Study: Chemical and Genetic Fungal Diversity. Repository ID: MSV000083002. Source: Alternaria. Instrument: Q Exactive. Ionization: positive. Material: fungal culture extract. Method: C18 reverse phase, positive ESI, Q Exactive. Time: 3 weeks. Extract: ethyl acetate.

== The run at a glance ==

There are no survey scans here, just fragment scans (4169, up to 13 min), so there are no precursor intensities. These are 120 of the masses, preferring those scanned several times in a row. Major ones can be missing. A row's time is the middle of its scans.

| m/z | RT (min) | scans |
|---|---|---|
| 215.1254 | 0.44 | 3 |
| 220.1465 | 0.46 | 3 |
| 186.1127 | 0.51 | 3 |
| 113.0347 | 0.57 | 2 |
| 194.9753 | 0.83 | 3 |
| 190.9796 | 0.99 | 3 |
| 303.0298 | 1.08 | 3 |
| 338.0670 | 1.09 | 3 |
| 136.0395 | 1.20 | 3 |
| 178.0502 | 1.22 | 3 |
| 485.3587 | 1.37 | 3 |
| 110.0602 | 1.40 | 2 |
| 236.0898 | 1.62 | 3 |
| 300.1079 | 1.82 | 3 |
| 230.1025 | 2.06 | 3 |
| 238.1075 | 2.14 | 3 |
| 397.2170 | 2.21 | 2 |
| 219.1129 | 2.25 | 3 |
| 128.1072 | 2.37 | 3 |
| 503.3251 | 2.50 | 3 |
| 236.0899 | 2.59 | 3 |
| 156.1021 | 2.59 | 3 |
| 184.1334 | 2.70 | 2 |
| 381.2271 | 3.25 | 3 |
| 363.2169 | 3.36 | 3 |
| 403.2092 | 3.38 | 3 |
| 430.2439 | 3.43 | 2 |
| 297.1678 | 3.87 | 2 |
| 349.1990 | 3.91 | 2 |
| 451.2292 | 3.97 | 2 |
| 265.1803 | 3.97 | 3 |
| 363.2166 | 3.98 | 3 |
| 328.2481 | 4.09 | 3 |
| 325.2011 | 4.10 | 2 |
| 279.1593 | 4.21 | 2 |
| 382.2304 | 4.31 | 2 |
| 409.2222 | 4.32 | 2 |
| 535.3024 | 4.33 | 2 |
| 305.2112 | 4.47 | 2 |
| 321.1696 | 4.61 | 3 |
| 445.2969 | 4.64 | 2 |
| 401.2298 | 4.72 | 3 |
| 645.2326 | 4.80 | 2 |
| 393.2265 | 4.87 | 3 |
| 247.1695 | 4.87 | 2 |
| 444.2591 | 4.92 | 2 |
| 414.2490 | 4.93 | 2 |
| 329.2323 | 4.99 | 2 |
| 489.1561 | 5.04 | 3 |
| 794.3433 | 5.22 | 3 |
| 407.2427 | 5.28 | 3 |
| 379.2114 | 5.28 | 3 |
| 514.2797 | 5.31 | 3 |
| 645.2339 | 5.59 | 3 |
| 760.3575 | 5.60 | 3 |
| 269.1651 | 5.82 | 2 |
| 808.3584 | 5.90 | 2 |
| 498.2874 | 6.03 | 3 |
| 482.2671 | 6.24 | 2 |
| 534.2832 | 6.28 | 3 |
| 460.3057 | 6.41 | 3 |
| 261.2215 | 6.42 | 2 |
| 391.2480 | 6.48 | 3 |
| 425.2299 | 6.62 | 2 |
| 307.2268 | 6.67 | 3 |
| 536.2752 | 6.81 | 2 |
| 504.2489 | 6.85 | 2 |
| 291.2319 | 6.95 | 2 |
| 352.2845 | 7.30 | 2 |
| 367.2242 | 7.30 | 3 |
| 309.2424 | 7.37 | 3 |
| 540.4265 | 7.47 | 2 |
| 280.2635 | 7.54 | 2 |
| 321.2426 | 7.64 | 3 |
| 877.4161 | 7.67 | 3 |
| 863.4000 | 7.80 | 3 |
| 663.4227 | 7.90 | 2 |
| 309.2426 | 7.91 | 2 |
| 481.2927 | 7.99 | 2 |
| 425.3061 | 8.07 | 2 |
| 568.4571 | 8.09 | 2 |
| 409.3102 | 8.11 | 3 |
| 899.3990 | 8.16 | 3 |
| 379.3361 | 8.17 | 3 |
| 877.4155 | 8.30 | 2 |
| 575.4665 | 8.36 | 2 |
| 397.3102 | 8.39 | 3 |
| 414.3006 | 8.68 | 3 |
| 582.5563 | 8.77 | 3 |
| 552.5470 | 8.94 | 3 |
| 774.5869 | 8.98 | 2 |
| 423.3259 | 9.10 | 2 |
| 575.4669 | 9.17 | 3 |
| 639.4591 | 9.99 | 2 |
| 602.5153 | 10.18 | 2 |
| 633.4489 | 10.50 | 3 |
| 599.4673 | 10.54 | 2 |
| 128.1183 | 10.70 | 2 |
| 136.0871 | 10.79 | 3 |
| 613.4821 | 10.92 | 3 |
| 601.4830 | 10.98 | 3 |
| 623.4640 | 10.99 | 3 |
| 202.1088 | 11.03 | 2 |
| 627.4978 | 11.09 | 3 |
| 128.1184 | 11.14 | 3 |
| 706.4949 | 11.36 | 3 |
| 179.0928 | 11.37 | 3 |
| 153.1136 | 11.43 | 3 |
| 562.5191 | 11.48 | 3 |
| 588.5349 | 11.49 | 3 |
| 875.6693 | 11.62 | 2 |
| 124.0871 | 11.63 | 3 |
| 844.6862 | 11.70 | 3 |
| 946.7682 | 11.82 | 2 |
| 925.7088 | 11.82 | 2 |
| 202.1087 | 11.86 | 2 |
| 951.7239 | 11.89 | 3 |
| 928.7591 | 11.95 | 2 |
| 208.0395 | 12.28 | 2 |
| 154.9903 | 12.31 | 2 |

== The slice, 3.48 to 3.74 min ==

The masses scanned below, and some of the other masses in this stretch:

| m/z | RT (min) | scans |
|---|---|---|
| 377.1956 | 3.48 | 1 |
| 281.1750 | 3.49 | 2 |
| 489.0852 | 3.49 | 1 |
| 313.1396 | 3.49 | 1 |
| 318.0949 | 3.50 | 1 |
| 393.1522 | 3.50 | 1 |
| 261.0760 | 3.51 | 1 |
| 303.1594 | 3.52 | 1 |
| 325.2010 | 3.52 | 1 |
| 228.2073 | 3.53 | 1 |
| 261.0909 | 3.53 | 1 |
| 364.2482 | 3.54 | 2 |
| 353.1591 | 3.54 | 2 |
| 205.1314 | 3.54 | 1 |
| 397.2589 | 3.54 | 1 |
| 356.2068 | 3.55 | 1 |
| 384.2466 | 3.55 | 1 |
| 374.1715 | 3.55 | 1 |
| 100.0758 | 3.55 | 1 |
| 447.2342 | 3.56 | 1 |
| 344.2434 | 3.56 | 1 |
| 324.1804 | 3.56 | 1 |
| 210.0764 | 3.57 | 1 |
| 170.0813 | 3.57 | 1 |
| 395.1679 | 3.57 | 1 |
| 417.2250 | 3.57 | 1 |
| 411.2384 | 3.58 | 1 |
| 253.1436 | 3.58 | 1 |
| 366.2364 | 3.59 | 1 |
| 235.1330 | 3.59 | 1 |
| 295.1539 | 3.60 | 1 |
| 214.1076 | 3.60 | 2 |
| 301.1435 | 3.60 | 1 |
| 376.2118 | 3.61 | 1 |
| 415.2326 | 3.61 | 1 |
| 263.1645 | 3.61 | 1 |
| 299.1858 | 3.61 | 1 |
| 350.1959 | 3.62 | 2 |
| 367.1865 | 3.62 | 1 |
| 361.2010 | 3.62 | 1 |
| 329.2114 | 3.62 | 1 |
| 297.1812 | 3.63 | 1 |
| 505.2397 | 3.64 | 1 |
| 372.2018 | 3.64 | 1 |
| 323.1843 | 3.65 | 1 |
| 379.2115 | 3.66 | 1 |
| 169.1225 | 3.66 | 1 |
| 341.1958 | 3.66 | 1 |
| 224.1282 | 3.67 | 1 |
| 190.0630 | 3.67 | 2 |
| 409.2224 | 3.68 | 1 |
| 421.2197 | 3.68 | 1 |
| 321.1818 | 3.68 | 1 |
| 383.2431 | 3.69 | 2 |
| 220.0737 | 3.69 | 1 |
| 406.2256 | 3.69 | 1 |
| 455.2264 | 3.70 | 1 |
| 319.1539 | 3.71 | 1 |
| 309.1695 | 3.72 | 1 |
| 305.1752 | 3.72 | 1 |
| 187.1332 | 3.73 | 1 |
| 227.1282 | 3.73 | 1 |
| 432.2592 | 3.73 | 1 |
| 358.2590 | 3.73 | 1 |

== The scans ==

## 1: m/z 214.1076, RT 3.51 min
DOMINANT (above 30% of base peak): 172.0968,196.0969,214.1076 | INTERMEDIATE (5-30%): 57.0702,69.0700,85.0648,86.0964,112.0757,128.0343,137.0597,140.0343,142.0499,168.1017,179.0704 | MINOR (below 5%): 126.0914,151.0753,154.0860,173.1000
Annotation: Ion C10H16NO4+, likely [M+H]+ of C10H15NO4; structure open.
Annotated peaks:
- m/z 57.0702 C4H9+
- m/z 69.0700 C5H9+
- m/z 85.0648 C5H9O+
- m/z 86.0964 C5H12N+
- m/z 112.0757 C6H10NO+
- m/z 126.0914 C7H12NO+ (loss of C3H4O3)
- m/z 128.0343 C5H6NO3+ (loss of C5H10O)
- m/z 137.0597 C8H9O2+ (loss of C2H7NO2)
- m/z 140.0343 C6H6NO3+ (loss of C4H10O)
- m/z 142.0499 C6H8NO3+ (loss of C4H8O)
- m/z 151.0753 C9H11O2+ (loss of CH5NO2)
- m/z 154.0860 C8H12NO2+ (loss of C2H4O2)
- m/z 168.1017 C9H14NO2+ (loss of CH2O2)
- m/z 172.0968 C8H14NO3+ (loss of C2H2O)
- m/z 179.0704 C10H11O3+ (loss of H2O + NH3)
- m/z 196.0969 C10H14NO3+ (loss of H2O)
- m/z 214.1076 C10H16NO4+ (precursor)

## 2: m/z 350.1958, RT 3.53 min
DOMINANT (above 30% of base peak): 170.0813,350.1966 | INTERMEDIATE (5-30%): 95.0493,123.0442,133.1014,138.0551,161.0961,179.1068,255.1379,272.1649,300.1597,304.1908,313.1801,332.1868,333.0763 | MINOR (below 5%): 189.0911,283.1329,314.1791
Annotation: Ion formula C19H28NO5+; adduct and structure open.
Annotated peaks:
- m/z 95.0493 C6H7O+
- m/z 123.0442 C7H7O2+
- m/z 133.1014 C10H13+
- m/z 138.0551 C7H8NO2+
- m/z 161.0961 C11H13O+
- m/z 170.0813 C8H12NO3+
- m/z 179.1068 C11H15O2+
- m/z 189.0911 C12H13O2+
- m/z 255.1379 C17H19O2+
- m/z 272.1649 C17H22NO2+ (loss of C2H6O3)
- m/z 283.1329 C18H19O3+
- m/z 300.1597 C18H22NO3+
- m/z 304.1908 C18H26NO3+ (loss of CH2O2)
- m/z 332.1868 C19H26NO4+ (loss of H2O)
- m/z 350.1966 C19H28NO5+ (precursor)

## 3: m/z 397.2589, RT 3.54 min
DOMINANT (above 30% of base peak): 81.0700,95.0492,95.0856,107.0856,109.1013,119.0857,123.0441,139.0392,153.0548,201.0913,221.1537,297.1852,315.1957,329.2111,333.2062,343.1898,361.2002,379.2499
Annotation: Ion C22H37O6+, likely [M+H]+ of C22H36O6; structure open.
Annotated peaks:
- m/z 81.0700 C6H9+
- m/z 95.0492 C6H7O+
- m/z 95.0856 C7H11+
- m/z 107.0856 C8H11+
- m/z 109.1013 C8H13+
- m/z 119.0857 C9H11+
- m/z 123.0441 C7H7O2+
- m/z 139.0392 C7H7O3+
- m/z 153.0548 C8H9O3+
- m/z 201.0913 C13H13O2+
- m/z 221.1537 C14H21O2+
- m/z 297.1852 C20H25O2+
- m/z 315.1957 C20H27O3+
- m/z 329.2111 C21H29O3+
- m/z 333.2062 C20H29O4+

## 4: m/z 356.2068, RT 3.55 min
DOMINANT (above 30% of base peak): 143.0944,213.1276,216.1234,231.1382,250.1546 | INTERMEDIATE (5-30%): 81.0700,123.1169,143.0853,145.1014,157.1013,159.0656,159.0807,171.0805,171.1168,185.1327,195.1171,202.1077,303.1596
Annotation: Ion formula C18H30NO6+; adduct and structure open.
Annotated peaks:
- m/z 81.0700 C6H9+
- m/z 123.1169 C9H15+
- m/z 143.0853 C11H11+
- m/z 157.1013 C12H13+
- m/z 159.0656 C7H11O4+
- m/z 159.0807 C11H11O+
- m/z 171.0805 C12H11O+
- m/z 171.1168 C13H15+
- m/z 185.1327 C14H17+
- m/z 195.1171 C15H15+
- m/z 202.1077 C9H16NO4+
- m/z 213.1276 C15H17O+
- m/z 216.1234 C10H18NO4+
- m/z 231.1382 C15H19O2+
- m/z 303.1596 C18H23O4+ (loss of 2 H2O + NH3)

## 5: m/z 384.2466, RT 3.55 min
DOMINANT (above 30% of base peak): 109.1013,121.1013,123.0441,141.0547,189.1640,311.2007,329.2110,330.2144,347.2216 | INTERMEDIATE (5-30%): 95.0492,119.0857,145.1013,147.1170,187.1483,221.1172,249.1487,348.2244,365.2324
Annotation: Best ion formula, uncertain: C21H35O6+. The selected precursor is its M+1 isotope peak.

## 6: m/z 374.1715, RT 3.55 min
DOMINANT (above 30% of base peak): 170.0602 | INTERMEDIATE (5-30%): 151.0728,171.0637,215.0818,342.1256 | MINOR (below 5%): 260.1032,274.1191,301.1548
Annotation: Best ion formula, uncertain: C19H24N3O5+.
Annotated peaks:
- m/z 170.0602 C11H8NO+
- m/z 215.0818 C12H11N2O2+
- m/z 301.1548 C17H21N2O3+ (loss of C2H3NO2)

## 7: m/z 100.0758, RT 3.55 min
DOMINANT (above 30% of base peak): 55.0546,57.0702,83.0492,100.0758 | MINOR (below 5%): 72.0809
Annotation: Ion formula C5H10NO+; adduct and structure open.
Annotated peaks:
- m/z 55.0546 C4H7+ (loss of CH3NO)
- m/z 57.0702 C4H9+ (loss of HNCO)
- m/z 72.0809 C4H10N+ (loss of CO)
- m/z 83.0492 C5H7O+ (loss of NH3)
- m/z 100.0758 C5H10NO+ (precursor)

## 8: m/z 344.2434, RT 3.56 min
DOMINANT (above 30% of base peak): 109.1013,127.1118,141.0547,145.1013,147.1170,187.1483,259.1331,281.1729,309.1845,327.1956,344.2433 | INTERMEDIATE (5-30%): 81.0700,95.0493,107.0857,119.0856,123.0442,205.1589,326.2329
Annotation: Ion C18H34NO5+, likely [M+H]+ of C18H33NO5; structure open. Likely class: Fatty Acyls. This scan alone may not settle the call.
Annotated peaks:
- m/z 81.0700 C6H9+
- m/z 95.0493 C6H7O+
- m/z 107.0857 C8H11+
- m/z 109.1013 C8H13+
- m/z 119.0856 C9H11+
- m/z 123.0442 C7H7O2+
- m/z 127.1118 C8H15O+
- m/z 141.0547 C7H9O3+
- m/z 145.1013 C11H13+
- m/z 147.1170 C11H15+
- m/z 187.1483 C14H19+
- m/z 326.2329 C18H32NO4+ (loss of H2O)
- m/z 344.2433 C18H34NO5+ (precursor)

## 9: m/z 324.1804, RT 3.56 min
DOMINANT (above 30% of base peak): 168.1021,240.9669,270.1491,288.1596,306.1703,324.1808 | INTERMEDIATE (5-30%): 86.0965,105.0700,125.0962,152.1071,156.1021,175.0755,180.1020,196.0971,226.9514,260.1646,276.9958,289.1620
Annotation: Ion C17H26NO5+, likely [M+H]+ of C17H25NO5; structure open.
Annotated peaks:
- m/z 86.0965 C5H12N+
- m/z 105.0700 C8H9+
- m/z 125.0962 C8H13O+
- m/z 152.1071 C9H14NO+
- m/z 156.1021 C8H14NO2+
- m/z 168.1021 C9H14NO2+
- m/z 175.0755 C11H11O2+
- m/z 180.1020 C10H14NO2+
- m/z 196.0971 C10H14NO3+
- m/z 260.1646 C16H22NO2+ (loss of CH2O2 + H2O)
- m/z 270.1491 C17H20NO2+ (loss of 3 H2O)
- m/z 288.1596 C17H22NO3+ (loss of 2 H2O)
- m/z 306.1703 C17H24NO4+ (loss of H2O)
- m/z 324.1808 C17H26NO5+ (precursor)

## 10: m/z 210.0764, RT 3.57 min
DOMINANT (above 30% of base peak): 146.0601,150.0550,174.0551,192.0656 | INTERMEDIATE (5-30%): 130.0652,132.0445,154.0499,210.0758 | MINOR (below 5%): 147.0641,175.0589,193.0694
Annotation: Ion C10H12NO4+, likely [M+H]+ of C10H11NO4; structure open.
Annotated peaks:
- m/z 130.0652 C9H8N+ (loss of CH4O4)
- m/z 132.0445 C8H6NO+ (loss of C2H6O3)
- m/z 146.0601 C9H8NO+ (loss of CH2O2 + H2O)
- m/z 150.0550 C8H8NO2+ (loss of C2H4O2)
- m/z 154.0499 C7H8NO3+ (loss of C3H4O)
- m/z 174.0551 C10H8NO2+ (loss of 2 H2O)
- m/z 192.0656 C10H10NO3+ (loss of H2O)
- m/z 210.0758 C10H12NO4+ (precursor)

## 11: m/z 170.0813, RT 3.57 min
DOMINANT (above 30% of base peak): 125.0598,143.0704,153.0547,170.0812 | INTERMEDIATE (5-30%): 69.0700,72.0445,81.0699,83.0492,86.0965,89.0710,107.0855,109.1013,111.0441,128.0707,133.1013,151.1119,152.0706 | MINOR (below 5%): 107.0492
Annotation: Ion formula C8H12NO3+; adduct and structure open.
Annotated peaks:
- m/z 69.0700 C5H9+
- m/z 72.0445 C3H6NO+ (loss of C5H6O2)
- m/z 81.0699 C6H9+ (loss of C2H3NO3)
- m/z 83.0492 C5H7O+ (loss of C3H5NO2)
- m/z 86.0965 C5H12N+ (loss of C3O3)
- m/z 107.0492 C7H7O+ (loss of CH5NO2)
- m/z 111.0441 C6H7O2+ (loss of C2H5NO)
- m/z 125.0598 C7H9O2+ (loss of CH3NO)
- m/z 128.0707 C6H10NO2+ (loss of C2H2O)
- m/z 143.0704 C7H11O3+ (loss of HCN)
- m/z 152.0706 C8H10NO2+ (loss of H2O)
- m/z 153.0547 C8H9O3+ (loss of NH3)
- m/z 170.0812 C8H12NO3+ (precursor)

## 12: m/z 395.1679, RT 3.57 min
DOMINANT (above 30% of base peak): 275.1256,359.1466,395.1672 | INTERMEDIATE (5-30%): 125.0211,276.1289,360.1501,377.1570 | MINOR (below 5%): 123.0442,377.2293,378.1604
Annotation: Ion C18H28NaO8+, likely [M+Na]+ of C18H28O8; structure open.
Annotated peaks:
- m/z 123.0442 C7H7O2+
- m/z 125.0211 C4H6NaO3+
- m/z 275.1256 C14H20NaO4+
- m/z 377.1570 C18H26NaO7+ (loss of H2O)
- m/z 395.1672 C18H28NaO8+ (precursor)

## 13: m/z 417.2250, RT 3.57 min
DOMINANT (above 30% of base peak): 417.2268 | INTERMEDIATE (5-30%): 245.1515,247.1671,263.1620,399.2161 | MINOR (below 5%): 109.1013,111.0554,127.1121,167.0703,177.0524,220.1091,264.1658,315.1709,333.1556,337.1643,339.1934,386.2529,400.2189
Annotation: Ion C22H34NaO6+, likely [M+Na]+ of C22H34O6; structure open.
Annotated peaks:
- m/z 109.1013 C8H13+
- m/z 127.1121 C8H15O+
- m/z 167.0703 C9H11O3+
- m/z 177.0524 C8H10NaO3+
- m/z 245.1515 C14H22NaO2+
- m/z 247.1671 C14H24NaO2+
- m/z 263.1620 C14H24NaO3+
- m/z 337.1643 C18H25O6+ (loss of C4H9Na)
- m/z 339.1934 C20H28NaO3+ (loss of C2H6O3)
- m/z 417.2268 C22H34NaO6+ (precursor)

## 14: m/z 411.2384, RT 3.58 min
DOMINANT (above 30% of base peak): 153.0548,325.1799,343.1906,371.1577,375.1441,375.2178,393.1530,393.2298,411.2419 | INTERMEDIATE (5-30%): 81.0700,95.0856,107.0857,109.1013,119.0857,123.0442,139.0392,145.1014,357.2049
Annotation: Ion C22H35O7+, likely [M+H]+ of C22H34O7; structure open.
Annotated peaks:
- m/z 81.0700 C6H9+
- m/z 95.0856 C7H11+
- m/z 107.0857 C8H11+
- m/z 109.1013 C8H13+
- m/z 119.0857 C9H11+
- m/z 123.0442 C7H7O2+
- m/z 139.0392 C7H7O3+
- m/z 145.1014 C11H13+
- m/z 153.0548 C8H9O3+
- m/z 325.1799 C21H25O3+
- m/z 343.1906 C21H27O4+
- m/z 375.2178 C22H31O5+ (loss of 2 H2O)
- m/z 411.2419 C22H35O7+ (precursor)

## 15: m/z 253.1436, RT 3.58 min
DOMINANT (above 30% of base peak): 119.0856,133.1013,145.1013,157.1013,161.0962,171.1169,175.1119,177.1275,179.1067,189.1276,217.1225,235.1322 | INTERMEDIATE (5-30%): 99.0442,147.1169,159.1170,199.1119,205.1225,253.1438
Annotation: Ion C14H21O4+, likely [M+H]+ of C14H20O4; structure open.
Annotated peaks:
- m/z 99.0442 C5H7O2+
- m/z 119.0856 C9H11+
- m/z 133.1013 C10H13+
- m/z 145.1013 C11H13+
- m/z 147.1169 C11H15+
- m/z 157.1013 C12H13+
- m/z 159.1170 C12H15+ (loss of C2H6O4)
- m/z 161.0962 C11H13O+ (loss of C3H8O3)
- m/z 171.1169 C13H15+
- m/z 175.1119 C12H15O+ (loss of C2H6O3)
- m/z 177.1275 C12H17O+ (loss of C2H4O3)
- m/z 179.1067 C11H15O2+ (loss of C3H6O2)
- m/z 189.1276 C13H17O+ (loss of CH2O2 + H2O)
- m/z 199.1119 C14H15O+ (loss of 3 H2O)
- m/z 205.1225 C13H17O2+ (loss of CH4O2)
- m/z 217.1225 C14H17O2+ (loss of 2 H2O)
- m/z 235.1322 C14H19O3+ (loss of H2O)
- m/z 253.1438 C14H21O4+ (precursor)

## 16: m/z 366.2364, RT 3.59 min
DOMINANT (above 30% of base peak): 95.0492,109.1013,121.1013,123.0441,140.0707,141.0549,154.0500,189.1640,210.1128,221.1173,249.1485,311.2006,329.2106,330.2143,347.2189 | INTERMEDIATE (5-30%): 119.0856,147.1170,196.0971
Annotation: Ion C21H33O5+, likely [M+H]+ of C21H32O5; structure open. The selected precursor is its M+1 isotope peak.

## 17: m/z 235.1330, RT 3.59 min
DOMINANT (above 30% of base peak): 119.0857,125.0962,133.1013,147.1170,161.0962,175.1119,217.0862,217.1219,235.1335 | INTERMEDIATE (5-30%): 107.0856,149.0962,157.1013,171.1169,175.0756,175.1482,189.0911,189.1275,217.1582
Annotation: Ion formula C14H19O3+; adduct and structure open.
Annotated peaks:
- m/z 107.0856 C8H11+
- m/z 119.0857 C9H11+
- m/z 125.0962 C8H13O+
- m/z 133.1013 C10H13+
- m/z 147.1170 C11H15+ (loss of C3H4O3)
- m/z 149.0962 C10H13O+ (loss of C4H6O2)
- m/z 157.1013 C12H13+ (loss of C2H6O3)
- m/z 161.0962 C11H13O+ (loss of C3H6O2)
- m/z 171.1169 C13H15+ (loss of CH2O2 + H2O)
- m/z 175.0756 C11H11O2+ (loss of C3H8O)
- m/z 175.1119 C12H15O+ (loss of C2H4O2)
- m/z 189.0911 C12H13O2+ (loss of C2H6O)
- m/z 189.1275 C13H17O+ (loss of CH2O2)
- m/z 217.1219 C14H17O2+ (loss of H2O)
- m/z 235.1335 C14H19O3+ (precursor)

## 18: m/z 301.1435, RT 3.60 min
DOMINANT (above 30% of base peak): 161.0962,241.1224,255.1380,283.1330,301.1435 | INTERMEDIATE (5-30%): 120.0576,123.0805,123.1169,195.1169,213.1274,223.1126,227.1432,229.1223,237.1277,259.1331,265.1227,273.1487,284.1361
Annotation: Ion formula C18H21O4+; adduct and structure open.
Annotated peaks:
- m/z 120.0576 C8H8O+•
- m/z 123.0805 C8H11O+
- m/z 123.1169 C9H15+
- m/z 161.0962 C11H13O+
- m/z 195.1169 C15H15+
- m/z 213.1274 C15H17O+ (loss of C3H4O3)
- m/z 223.1126 C16H15O+ (loss of C2H6O3)
- m/z 227.1432 C16H19O+ (loss of C2H2O3)
- m/z 229.1223 C15H17O2+ (loss of C3H4O2)
- m/z 237.1277 C17H17O+ (loss of CH2O2 + H2O)
- m/z 241.1224 C16H17O2+ (loss of C2H4O2)
- m/z 255.1380 C17H19O2+ (loss of CH2O2)
- m/z 259.1331 C16H19O3+ (loss of C2H2O)
- m/z 265.1227 C18H17O2+ (loss of 2 H2O)
- m/z 273.1487 C17H21O3+ (loss of CO)
- m/z 283.1330 C18H19O3+ (loss of H2O)
- m/z 301.1435 C18H21O4+ (precursor)

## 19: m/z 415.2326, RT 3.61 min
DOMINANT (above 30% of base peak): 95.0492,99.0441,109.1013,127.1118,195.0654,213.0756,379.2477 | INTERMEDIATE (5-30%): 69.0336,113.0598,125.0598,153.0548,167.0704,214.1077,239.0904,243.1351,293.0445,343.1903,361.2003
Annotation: Losses from the precursor: 3 H2O to 361.2003. Low-mass fragments fit 153.0548 C8H9O3+, 127.1118 C8H15O+, 125.0598 C7H9O2+, 113.0598 C6H9O2+, 109.1013 C8H13+, 99.0441 C5H7O2+, 95.0492 C6H7O+, 69.0336 C4H5O+. No formula scored well. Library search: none.

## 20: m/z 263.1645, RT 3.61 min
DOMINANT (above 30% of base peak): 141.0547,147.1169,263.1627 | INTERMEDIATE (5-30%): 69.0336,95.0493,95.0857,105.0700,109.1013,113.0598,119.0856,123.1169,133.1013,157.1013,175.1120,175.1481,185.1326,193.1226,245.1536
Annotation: Ion formula C16H23O3+; adduct and structure open.
Annotated peaks:
- m/z 69.0336 C4H5O+
- m/z 95.0493 C6H7O+
- m/z 95.0857 C7H11+
- m/z 105.0700 C8H9+
- m/z 109.1013 C8H13+
- m/z 113.0598 C6H9O2+
- m/z 119.0856 C9H11+
- m/z 123.1169 C9H15+
- m/z 133.1013 C10H13+
- m/z 141.0547 C7H9O3+
- m/z 147.1169 C11H15+
- m/z 157.1013 C12H13+
- m/z 175.1120 C12H15O+ (loss of C4H8O2)
- m/z 175.1481 C13H19+ (loss of C3H4O3)
- m/z 185.1326 C14H17+ (loss of C2H6O3)
- m/z 193.1226 C12H17O2+ (loss of C4H6O)
- m/z 245.1536 C16H21O2+ (loss of H2O)
- m/z 263.1627 C16H23O3+ (precursor)

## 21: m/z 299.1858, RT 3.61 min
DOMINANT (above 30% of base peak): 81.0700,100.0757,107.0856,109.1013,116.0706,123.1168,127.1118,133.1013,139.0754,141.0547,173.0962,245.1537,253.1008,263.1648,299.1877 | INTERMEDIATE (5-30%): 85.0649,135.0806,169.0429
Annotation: Losses from the precursor: 2 H2O to 263.1648, 3 H2O to 245.1537. Low-mass fragments fit 141.0547 C7H9O3+, 135.0806 C9H11O+, 133.1013 C10H13+, 127.1118 C8H15O+, 123.1168 C9H15+, 109.1013 C8H13+, 107.0856 C8H11+, 100.0757 C5H10NO+, 85.0649 C5H9O+, 81.0700 C6H9+. No formula scored well. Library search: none.

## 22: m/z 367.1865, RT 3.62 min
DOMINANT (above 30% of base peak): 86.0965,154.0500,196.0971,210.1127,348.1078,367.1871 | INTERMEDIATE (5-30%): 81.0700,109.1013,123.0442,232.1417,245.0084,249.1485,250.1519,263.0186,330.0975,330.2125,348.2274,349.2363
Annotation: Best ion formula, uncertain: C18H27N2O6+.
Annotated peaks:
- m/z 81.0700 C6H9+
- m/z 86.0965 C5H12N+
- m/z 109.1013 C8H13+
- m/z 123.0442 C7H7O2+
- m/z 154.0500 C7H8NO3+
- m/z 196.0971 C10H14NO3+
- m/z 210.1127 C11H16NO3+
- m/z 249.1485 C15H21O3+
- m/z 367.1871 C18H27N2O6+ (precursor)

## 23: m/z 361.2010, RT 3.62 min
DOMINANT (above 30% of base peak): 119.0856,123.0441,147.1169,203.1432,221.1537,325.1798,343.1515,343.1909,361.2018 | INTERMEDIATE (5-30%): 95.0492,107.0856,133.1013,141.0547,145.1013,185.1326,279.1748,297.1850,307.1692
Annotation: Ion C21H29O5+, likely [M+H]+ of C21H28O5; structure open.
Annotated peaks:
- m/z 95.0492 C6H7O+
- m/z 107.0856 C8H11+
- m/z 119.0856 C9H11+
- m/z 123.0441 C7H7O2+
- m/z 133.1013 C10H13+
- m/z 141.0547 C7H9O3+
- m/z 145.1013 C11H13+
- m/z 147.1169 C11H15+
- m/z 185.1326 C14H17+
- m/z 203.1432 C14H19O+
- m/z 221.1537 C14H21O2+
- m/z 279.1748 C20H23O+
- m/z 297.1850 C20H25O2+ (loss of CH2O2 + H2O)
- m/z 307.1692 C21H23O2+ (loss of 3 H2O)
- m/z 325.1798 C21H25O3+ (loss of 2 H2O)
- m/z 343.1909 C21H27O4+ (loss of H2O)
- m/z 361.2018 C21H29O5+ (precursor)

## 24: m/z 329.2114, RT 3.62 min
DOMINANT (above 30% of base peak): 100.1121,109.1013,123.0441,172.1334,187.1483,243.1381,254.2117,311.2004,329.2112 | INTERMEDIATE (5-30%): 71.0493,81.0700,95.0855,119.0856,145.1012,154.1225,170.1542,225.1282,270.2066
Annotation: Losses from the precursor: H2O to 311.2004. Low-mass fragments fit 170.1542 C10H20NO+, 154.1225 C9H16NO+, 145.1012 C11H13+, 123.0441 C7H7O2+, 119.0856 C9H11+, 109.1013 C8H13+, 100.1121 C6H14N+, 95.0855 C7H11+, 81.0700 C6H9+, 71.0493 C4H7O+. No formula scored well. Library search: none.

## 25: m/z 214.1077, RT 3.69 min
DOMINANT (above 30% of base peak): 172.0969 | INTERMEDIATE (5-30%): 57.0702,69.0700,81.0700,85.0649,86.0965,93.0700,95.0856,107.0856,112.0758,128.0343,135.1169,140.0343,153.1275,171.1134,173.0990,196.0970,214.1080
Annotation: Ion C10H16NO4+, likely [M+H]+ of C10H15NO4; structure open.
Annotated peaks:
- m/z 57.0702 C4H9+
- m/z 69.0700 C5H9+
- m/z 81.0700 C6H9+
- m/z 85.0649 C5H9O+
- m/z 86.0965 C5H12N+
- m/z 93.0700 C7H9+
- m/z 95.0856 C7H11+
- m/z 107.0856 C8H11+
- m/z 112.0758 C6H10NO+
- m/z 128.0343 C5H6NO3+ (loss of C5H10O)
- m/z 140.0343 C6H6NO3+ (loss of C4H10O)
- m/z 172.0969 C8H14NO3+ (loss of C2H2O)
- m/z 196.0970 C10H14NO3+ (loss of H2O)
- m/z 214.1080 C10H16NO4+ (precursor)

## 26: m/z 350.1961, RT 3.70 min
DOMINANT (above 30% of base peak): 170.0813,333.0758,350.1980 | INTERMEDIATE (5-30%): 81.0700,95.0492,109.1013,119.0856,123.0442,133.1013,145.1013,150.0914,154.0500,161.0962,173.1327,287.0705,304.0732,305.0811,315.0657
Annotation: Best ion formula, uncertain: C19H28NO5+.

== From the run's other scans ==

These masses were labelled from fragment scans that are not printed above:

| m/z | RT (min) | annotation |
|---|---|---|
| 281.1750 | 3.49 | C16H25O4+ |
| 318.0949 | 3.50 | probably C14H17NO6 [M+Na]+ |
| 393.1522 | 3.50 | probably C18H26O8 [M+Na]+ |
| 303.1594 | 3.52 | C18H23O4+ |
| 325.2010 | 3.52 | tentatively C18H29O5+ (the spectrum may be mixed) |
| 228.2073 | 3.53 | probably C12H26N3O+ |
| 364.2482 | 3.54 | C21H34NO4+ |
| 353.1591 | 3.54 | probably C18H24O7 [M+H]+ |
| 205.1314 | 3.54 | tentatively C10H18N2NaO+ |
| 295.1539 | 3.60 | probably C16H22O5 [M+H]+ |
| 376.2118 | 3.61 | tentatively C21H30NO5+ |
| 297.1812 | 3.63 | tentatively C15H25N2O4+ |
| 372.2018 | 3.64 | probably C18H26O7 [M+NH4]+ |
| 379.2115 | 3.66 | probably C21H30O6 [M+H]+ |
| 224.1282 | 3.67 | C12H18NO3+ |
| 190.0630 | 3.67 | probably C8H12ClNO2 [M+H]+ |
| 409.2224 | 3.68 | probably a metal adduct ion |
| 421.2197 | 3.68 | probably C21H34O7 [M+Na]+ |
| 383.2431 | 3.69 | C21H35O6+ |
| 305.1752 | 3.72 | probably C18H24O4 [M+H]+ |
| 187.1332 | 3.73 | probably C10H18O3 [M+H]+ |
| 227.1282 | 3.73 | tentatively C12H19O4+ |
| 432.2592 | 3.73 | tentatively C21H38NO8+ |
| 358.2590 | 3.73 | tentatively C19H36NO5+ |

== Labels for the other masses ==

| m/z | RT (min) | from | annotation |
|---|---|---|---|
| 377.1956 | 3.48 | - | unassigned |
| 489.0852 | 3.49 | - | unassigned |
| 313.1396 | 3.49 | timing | probably [M+NH4]+ of the molecule that gives 318.0949 (C14H17NO6) |
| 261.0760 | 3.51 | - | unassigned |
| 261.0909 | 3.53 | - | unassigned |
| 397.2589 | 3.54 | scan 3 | probably C22H36O6 [M+H]+ |
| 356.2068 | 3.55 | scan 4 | C18H30NO6+ |
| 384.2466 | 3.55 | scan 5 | perhaps an isotope peak of C21H35O6+ |
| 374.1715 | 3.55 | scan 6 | tentatively C19H24N3O5+ |
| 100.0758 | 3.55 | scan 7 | C5H10NO+ |
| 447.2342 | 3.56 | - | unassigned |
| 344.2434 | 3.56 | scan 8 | probably C18H33NO5 [M+H]+ |
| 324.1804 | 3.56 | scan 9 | probably C17H25NO5 [M+H]+ |
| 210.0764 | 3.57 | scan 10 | probably C10H11NO4 [M+H]+ |
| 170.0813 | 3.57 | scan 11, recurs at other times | C8H12NO3+ (perhaps background, or a peak's tail) |
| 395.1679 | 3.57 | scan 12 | probably C18H28O8 [M+Na]+ |
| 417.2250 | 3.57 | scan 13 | probably C22H34O6 [M+Na]+ |
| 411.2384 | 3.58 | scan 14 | probably C22H34O7 [M+H]+ |
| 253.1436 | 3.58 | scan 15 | probably C14H20O4 [M+H]+ |
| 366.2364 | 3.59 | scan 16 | perhaps an isotope peak of C21H33O5+ |
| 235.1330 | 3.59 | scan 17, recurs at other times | C14H19O3+ (perhaps background, or a peak's tail) |
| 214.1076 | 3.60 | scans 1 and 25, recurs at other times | probably C10H15NO4 [M+H]+ (perhaps background, or a peak's tail) |
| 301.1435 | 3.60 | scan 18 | C18H21O4+ |
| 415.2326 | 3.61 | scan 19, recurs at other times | unassigned (perhaps background, or a peak's tail) |
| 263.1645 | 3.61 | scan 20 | C16H23O3+ |
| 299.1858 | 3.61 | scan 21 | unassigned |
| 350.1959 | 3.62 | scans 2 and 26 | C19H28NO5+ |
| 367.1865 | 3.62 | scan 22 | tentatively C18H27N2O6+ |
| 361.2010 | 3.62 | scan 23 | probably C21H28O5 [M+H]+ |
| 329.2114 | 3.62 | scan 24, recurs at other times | unassigned (perhaps background, or a peak's tail) |
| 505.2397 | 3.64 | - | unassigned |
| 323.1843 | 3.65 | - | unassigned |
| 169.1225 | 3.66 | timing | probably [M+H-H2O]+ of the molecule that gives 187.1332 (C10H18O3) |
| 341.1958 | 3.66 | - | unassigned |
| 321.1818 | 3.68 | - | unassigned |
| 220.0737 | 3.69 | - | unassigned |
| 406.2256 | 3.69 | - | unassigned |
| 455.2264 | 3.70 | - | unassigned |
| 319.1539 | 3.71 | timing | probably [M+H-2H2O]+ of the molecule that gives 372.2018 (C18H26O7) |
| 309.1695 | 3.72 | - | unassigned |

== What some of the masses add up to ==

- At 3.50 min, 2 masses probably come from one molecule, C14H17NO6: 318.0949 [M+Na]+ and 313.1396 [M+NH4]+.
- At 3.64 min, 2 masses probably come from one molecule, C18H26O7: 372.2018 [M+NH4]+ and 319.1539 [M+H-2H2O]+.
- At 3.73 min, 2 masses probably come from one molecule, C10H18O3: 187.1332 [M+H]+ and 169.1225 [M+H-H2O]+.